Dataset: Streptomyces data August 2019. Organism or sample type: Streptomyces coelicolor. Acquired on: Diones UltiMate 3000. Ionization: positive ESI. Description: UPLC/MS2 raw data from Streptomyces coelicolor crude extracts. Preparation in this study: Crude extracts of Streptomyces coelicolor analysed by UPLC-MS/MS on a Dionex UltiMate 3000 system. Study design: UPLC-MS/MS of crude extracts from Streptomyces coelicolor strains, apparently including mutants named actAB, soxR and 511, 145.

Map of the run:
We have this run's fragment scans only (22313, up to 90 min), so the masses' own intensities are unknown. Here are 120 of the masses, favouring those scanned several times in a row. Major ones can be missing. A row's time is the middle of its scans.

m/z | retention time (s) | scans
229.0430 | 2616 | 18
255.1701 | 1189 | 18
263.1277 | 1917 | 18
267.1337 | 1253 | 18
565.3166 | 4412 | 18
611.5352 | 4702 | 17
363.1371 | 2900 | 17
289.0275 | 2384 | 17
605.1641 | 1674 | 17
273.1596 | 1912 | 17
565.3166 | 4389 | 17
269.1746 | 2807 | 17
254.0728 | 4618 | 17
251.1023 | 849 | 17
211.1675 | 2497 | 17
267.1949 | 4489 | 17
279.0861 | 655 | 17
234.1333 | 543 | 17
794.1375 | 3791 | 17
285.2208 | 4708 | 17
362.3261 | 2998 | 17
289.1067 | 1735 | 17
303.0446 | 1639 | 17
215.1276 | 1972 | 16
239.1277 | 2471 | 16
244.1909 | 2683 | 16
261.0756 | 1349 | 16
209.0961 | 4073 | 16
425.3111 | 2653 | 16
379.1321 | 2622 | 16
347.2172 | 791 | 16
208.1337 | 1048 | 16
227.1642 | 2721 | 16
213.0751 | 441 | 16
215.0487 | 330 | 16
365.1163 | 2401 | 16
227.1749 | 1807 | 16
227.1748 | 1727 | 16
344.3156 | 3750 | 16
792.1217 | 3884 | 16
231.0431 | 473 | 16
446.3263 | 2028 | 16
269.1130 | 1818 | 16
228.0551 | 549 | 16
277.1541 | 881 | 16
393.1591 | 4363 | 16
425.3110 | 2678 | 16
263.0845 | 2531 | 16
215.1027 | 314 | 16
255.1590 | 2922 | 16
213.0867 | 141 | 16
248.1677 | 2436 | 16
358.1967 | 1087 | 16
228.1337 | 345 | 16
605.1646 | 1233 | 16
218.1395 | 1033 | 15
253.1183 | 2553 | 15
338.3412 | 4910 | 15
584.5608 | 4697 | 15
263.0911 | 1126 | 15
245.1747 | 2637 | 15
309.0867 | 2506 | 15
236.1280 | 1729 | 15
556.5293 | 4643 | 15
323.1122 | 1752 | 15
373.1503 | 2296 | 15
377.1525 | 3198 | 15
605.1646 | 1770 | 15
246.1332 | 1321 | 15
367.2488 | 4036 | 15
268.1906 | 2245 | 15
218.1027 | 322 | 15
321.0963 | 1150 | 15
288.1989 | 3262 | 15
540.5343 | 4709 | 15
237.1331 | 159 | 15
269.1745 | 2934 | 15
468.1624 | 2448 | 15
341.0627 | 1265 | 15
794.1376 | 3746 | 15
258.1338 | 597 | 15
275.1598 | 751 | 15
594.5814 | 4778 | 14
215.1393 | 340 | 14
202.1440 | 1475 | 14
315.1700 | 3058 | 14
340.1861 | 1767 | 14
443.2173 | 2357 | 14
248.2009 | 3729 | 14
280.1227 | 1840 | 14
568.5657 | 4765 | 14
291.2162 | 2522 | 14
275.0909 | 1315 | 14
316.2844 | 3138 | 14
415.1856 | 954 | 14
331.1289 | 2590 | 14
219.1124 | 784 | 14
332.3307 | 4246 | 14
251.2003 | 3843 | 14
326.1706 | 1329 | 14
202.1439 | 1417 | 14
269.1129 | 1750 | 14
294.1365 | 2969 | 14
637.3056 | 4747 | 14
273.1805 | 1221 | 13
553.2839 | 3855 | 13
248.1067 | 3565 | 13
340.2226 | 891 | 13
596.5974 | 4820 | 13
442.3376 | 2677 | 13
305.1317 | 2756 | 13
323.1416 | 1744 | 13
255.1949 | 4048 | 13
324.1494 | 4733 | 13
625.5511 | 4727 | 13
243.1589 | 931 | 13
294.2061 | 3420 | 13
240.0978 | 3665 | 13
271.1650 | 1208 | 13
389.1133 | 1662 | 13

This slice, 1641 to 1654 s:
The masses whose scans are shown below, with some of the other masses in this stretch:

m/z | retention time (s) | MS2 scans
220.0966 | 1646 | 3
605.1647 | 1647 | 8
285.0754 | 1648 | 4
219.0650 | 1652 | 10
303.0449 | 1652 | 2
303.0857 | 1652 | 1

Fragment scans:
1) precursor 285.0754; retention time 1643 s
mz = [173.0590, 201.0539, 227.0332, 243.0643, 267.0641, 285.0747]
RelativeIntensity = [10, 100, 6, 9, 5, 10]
Composition C16H13O5+; not identified further. Possibly formed in the source.
Peaks:
  173.0590: C11H9O2+
  201.0539: C12H9O3+ loss of C4H4O2
  227.0332: C13H7O4+ loss of C3H6O
  243.0643: C14H11O4+ loss of C2H2O
  267.0641: C16H11O4+ loss of H2O
  285.0747: C16H13O5+ precursor

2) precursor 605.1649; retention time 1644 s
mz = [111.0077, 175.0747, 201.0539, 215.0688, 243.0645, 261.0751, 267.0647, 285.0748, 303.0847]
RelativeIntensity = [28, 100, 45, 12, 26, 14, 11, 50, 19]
Composition C32H29O12+; not identified further.
Peaks:
  111.0077: C5H3O3+
  175.0747: C11H11O2+
  201.0539: C12H9O3+
  215.0688: C13H11O3+
  243.0645: C14H11O4+
  261.0751: C14H13O5+
  267.0647: C16H11O4+
  285.0748: C16H13O5+
  303.0847: C16H15O6+

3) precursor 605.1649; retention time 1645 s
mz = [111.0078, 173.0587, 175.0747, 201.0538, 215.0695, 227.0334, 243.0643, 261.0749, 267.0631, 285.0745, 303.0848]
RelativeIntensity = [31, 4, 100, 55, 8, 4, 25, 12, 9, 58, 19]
Composition C32H29O12+; not identified further.
Peaks:
  111.0078: C5H3O3+
  173.0587: C11H9O2+
  175.0747: C11H11O2+
  201.0538: C12H9O3+
  215.0695: C13H11O3+
  227.0334: C13H7O4+
  243.0643: C14H11O4+
  261.0749: C14H13O5+
  267.0631: C16H11O4+
  285.0745: C16H13O5+
  303.0848: C16H15O6+

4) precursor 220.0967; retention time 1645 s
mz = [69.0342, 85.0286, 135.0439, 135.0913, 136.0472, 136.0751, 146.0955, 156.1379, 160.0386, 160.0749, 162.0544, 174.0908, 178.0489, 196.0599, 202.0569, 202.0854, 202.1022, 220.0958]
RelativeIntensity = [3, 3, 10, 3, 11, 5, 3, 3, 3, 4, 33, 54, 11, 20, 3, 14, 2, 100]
Composition C12H14NO3+; not identified further.
Peaks:
  69.0342: C4H5O+
  85.0286: C4H5O2+
  135.0439: C8H7O2+ loss of C4H7NO
  136.0751: C8H10NO+ loss of C4H4O2
  146.0955: C10H12N+ loss of C2H2O3
  160.0386: C9H6NO2+ loss of C3H8O
  160.0749: C10H10NO+ loss of C2H4O2
  162.0544: C9H8NO2+ loss of C3H6O
  174.0908: C11H12NO+ loss of CH2O2
  178.0489: C9H8NO3+ loss of C3H6
  202.0854: C12H12NO2+ loss of H2O
  220.0958: C12H14NO3+ precursor

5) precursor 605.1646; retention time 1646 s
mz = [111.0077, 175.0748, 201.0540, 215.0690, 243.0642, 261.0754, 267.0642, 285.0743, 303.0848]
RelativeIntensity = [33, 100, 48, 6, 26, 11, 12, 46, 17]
Composition C32H29O12+; not identified further.
Peaks:
  111.0077: C5H3O3+
  175.0748: C11H11O2+
  201.0540: C12H9O3+
  215.0690: C13H11O3+
  243.0642: C14H11O4+
  261.0754: C14H13O5+
  267.0642: C16H11O4+
  285.0743: C16H13O5+
  303.0848: C16H15O6+

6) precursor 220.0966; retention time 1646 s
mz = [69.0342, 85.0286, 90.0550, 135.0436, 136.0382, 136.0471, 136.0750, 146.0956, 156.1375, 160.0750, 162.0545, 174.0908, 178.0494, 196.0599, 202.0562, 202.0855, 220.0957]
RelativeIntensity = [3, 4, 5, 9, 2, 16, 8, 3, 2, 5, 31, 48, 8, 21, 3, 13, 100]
Composition C12H14NO3+; not identified further.
Peaks:
  69.0342: C4H5O+
  85.0286: C4H5O2+
  90.0550: C3H8NO2+
  135.0436: C8H7O2+ loss of C4H7NO
  136.0382: C7H6NO2+ loss of C5H8O
  136.0750: C8H10NO+ loss of C4H4O2
  146.0956: C10H12N+ loss of C2H2O3
  160.0750: C10H10NO+ loss of C2H4O2
  162.0545: C9H8NO2+ loss of C3H6O
  174.0908: C11H12NO+ loss of CH2O2
  178.0494: C9H8NO3+ loss of C3H6
  202.0855: C12H12NO2+ loss of H2O
  220.0957: C12H14NO3+ precursor

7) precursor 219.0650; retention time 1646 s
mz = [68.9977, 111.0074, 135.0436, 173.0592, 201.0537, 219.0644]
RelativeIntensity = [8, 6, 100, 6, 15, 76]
C12H11O4+; most likely C12H10O4 as [M+H]+. No structure assigned.
Peaks:
  68.9977: C3HO2+
  111.0074: C5H3O3+
  135.0436: C8H7O2+ loss of C4H4O2
  173.0592: C11H9O2+ loss of CH2O2
  201.0537: C12H9O3+ loss of H2O
  219.0644: C12H11O4+ precursor
Structure candidates for C12H10O4 [M+H]+, most likely first:
  Cc1cccc(O)c1-c1cc(O)cc(=O)o1 (in silico): 0.06
  3-acetyl-4-hydroxy-5-methylchromen-2-one, CC(=O)c1c(O)c2c(C)cccc2oc1=O: 0.05
  something else: 0.89

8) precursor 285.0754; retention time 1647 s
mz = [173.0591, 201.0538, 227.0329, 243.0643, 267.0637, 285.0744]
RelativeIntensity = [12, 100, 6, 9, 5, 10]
Composition C16H13O5+; not identified further. Possibly formed in the source.
Peaks:
  173.0591: C11H9O2+
  201.0538: C12H9O3+ loss of C4H4O2
  227.0329: C13H7O4+ loss of C3H6O
  243.0643: C14H11O4+ loss of C2H2O
  267.0637: C16H11O4+ loss of H2O
  285.0744: C16H13O5+ precursor

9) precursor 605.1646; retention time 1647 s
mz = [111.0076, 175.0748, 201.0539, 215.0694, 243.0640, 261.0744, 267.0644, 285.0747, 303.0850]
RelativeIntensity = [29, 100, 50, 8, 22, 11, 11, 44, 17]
Composition C32H29O12+; not identified further.
Peaks:
  111.0076: C5H3O3+
  175.0748: C11H11O2+
  201.0539: C12H9O3+
  215.0694: C13H11O3+
  243.0640: C14H11O4+
  261.0744: C14H13O5+
  267.0644: C16H11O4+
  285.0747: C16H13O5+
  303.0850: C16H15O6+

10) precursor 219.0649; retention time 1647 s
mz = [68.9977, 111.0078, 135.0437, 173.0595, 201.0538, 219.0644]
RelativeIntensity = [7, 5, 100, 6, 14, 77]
C12H11O4+; most likely C12H10O4 as [M+H]+. No structure assigned.
Peaks:
  68.9977: C3HO2+
  111.0078: C5H3O3+
  135.0437: C8H7O2+ loss of C4H4O2
  173.0595: C11H9O2+ loss of CH2O2
  201.0538: C12H9O3+ loss of H2O
  219.0644: C12H11O4+ precursor
Structure candidates for C12H10O4 [M+H]+, most likely first:
  Cc1cccc(O)c1-c1cc(O)cc(=O)o1 (in silico): 0.06
  3-acetyl-4-hydroxy-5-methylchromen-2-one, CC(=O)c1c(O)c2c(C)cccc2oc1=O: 0.05
  something else: 0.89

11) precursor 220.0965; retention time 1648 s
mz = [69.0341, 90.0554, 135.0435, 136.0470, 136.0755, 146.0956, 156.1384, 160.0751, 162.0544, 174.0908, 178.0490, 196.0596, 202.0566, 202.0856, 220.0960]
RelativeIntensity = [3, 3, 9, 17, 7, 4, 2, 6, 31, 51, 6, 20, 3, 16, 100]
Composition C12H14NO3+; not identified further.
Peaks:
  69.0341: C4H5O+
  90.0554: C3H8NO2+
  135.0435: C8H7O2+ loss of C4H7NO
  136.0755: C8H10NO+ loss of C4H4O2
  146.0956: C10H12N+ loss of C2H2O3
  160.0751: C10H10NO+ loss of C2H4O2
  162.0544: C9H8NO2+ loss of C3H6O
  174.0908: C11H12NO+ loss of CH2O2
  178.0490: C9H8NO3+ loss of C3H6
  202.0856: C12H12NO2+ loss of H2O
  220.0960: C12H14NO3+ precursor

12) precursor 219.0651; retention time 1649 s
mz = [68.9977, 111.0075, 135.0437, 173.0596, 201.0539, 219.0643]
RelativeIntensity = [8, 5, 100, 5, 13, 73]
C12H11O4+; most likely C12H10O4 as [M+H]+. No structure assigned.
Peaks:
  68.9977: C3HO2+
  111.0075: C5H3O3+
  135.0437: C8H7O2+ loss of C4H4O2
  173.0596: C11H9O2+ loss of CH2O2
  201.0539: C12H9O3+ loss of H2O
  219.0643: C12H11O4+ precursor
Structure candidates for C12H10O4 [M+H]+, most likely first:
  Cc1cccc(O)c1-c1cc(O)cc(=O)o1 (in silico): 0.06
  3-acetyl-4-hydroxy-5-methylchromen-2-one, CC(=O)c1c(O)c2c(C)cccc2oc1=O: 0.05
  something else: 0.89

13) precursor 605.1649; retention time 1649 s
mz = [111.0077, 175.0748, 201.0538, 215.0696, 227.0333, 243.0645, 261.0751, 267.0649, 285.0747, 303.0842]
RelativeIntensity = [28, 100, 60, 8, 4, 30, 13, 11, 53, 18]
Composition C32H29O12+; not identified further.
Peaks:
  111.0077: C5H3O3+
  175.0748: C11H11O2+
  201.0538: C12H9O3+
  215.0696: C13H11O3+
  227.0333: C13H7O4+
  243.0645: C14H11O4+
  261.0751: C14H13O5+
  267.0649: C16H11O4+
  285.0747: C16H13O5+
  303.0842: C16H15O6+

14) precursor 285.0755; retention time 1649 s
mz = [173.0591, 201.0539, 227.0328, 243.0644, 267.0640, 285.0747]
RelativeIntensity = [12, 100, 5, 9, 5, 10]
Composition C16H13O5+; not identified further. Possibly formed in the source.
Peaks:
  173.0591: C11H9O2+
  201.0539: C12H9O3+ loss of C4H4O2
  227.0328: C13H7O4+ loss of C3H6O
  243.0644: C14H11O4+ loss of C2H2O
  267.0640: C16H11O4+ loss of H2O
  285.0747: C16H13O5+ precursor

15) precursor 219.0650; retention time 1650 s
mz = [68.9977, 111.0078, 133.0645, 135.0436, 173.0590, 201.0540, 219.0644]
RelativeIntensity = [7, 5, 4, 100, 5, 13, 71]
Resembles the [M+H-H2O]+ spectrum of 4-oxo-5-phenylpentanoic acid (O=C(O)CCC(=O)Cc1ccccc1, m/z 175.0754); the precursor differs by +CO2. Ion formula C12H11O4+. Probably a carboxyl group added; the site is not known. The scaffold is a hypothesis.
Peaks:
  133.0645: C9H9O+ loss of C3H2O3
  135.0436: C8H7O2+ loss of C4H4O2
  173.0590: C11H9O2+ loss of CH2O2
  201.0540: C12H9O3+ loss of H2O
  219.0644: C12H11O4+ precursor

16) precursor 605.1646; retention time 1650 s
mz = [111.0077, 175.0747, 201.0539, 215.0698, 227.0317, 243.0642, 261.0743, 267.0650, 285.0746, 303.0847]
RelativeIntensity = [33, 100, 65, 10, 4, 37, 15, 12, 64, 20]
Composition C32H29O12+; not identified further.
Peaks:
  111.0077: C5H3O3+
  175.0747: C11H11O2+
  201.0539: C12H9O3+
  215.0698: C13H11O3+
  243.0642: C14H11O4+
  261.0743: C14H13O5+
  267.0650: C16H11O4+
  285.0746: C16H13O5+
  303.0847: C16H15O6+

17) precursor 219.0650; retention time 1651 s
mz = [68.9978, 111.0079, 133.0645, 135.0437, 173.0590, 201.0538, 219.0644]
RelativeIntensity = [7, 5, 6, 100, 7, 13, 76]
C12H11O4+; most likely C12H10O4 as [M+H]+. No structure assigned.
Peaks:
  68.9978: C3HO2+
  111.0079: C5H3O3+
  133.0645: C9H9O+ loss of C3H2O3
  135.0437: C8H7O2+ loss of C4H4O2
  173.0590: C11H9O2+ loss of CH2O2
  201.0538: C12H9O3+ loss of H2O
  219.0644: C12H11O4+ precursor
Structure candidates for C12H10O4 [M+H]+, most likely first:
  Cc1cccc(O)c1-c1cc(O)cc(=O)o1 (in silico): 0.06
  3-acetyl-4-hydroxy-5-methylchromen-2-one, CC(=O)c1c(O)c2c(C)cccc2oc1=O: 0.05
  something else: 0.89

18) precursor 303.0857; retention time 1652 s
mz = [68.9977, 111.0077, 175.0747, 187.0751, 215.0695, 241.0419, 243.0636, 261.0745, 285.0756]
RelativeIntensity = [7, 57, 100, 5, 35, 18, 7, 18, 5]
Composition C16H15O6+; not identified further.
Peaks:
  68.9977: C3HO2+
  111.0077: C5H3O3+
  175.0747: C11H11O2+
  187.0751: C12H11O2+
  215.0695: C13H11O3+ loss of C3H4O3
  243.0636: C14H11O4+ loss of C2H4O2
  261.0745: C14H13O5+ loss of C2H2O
  285.0756: C16H13O5+ loss of H2O

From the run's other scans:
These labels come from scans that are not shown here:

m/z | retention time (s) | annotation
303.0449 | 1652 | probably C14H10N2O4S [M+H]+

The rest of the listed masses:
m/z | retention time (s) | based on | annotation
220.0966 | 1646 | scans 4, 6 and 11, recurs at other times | C12H14NO3+ (perhaps background, or a peak's tail)
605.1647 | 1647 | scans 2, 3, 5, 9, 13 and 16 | C32H29O12+
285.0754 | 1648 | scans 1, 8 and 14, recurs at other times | C16H13O5+ (perhaps background, or a peak's tail)
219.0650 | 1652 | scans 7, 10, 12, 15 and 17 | probably C12H10O4 [M+H]+
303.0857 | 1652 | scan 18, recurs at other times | C16H15O6+ (perhaps background, or a peak's tail)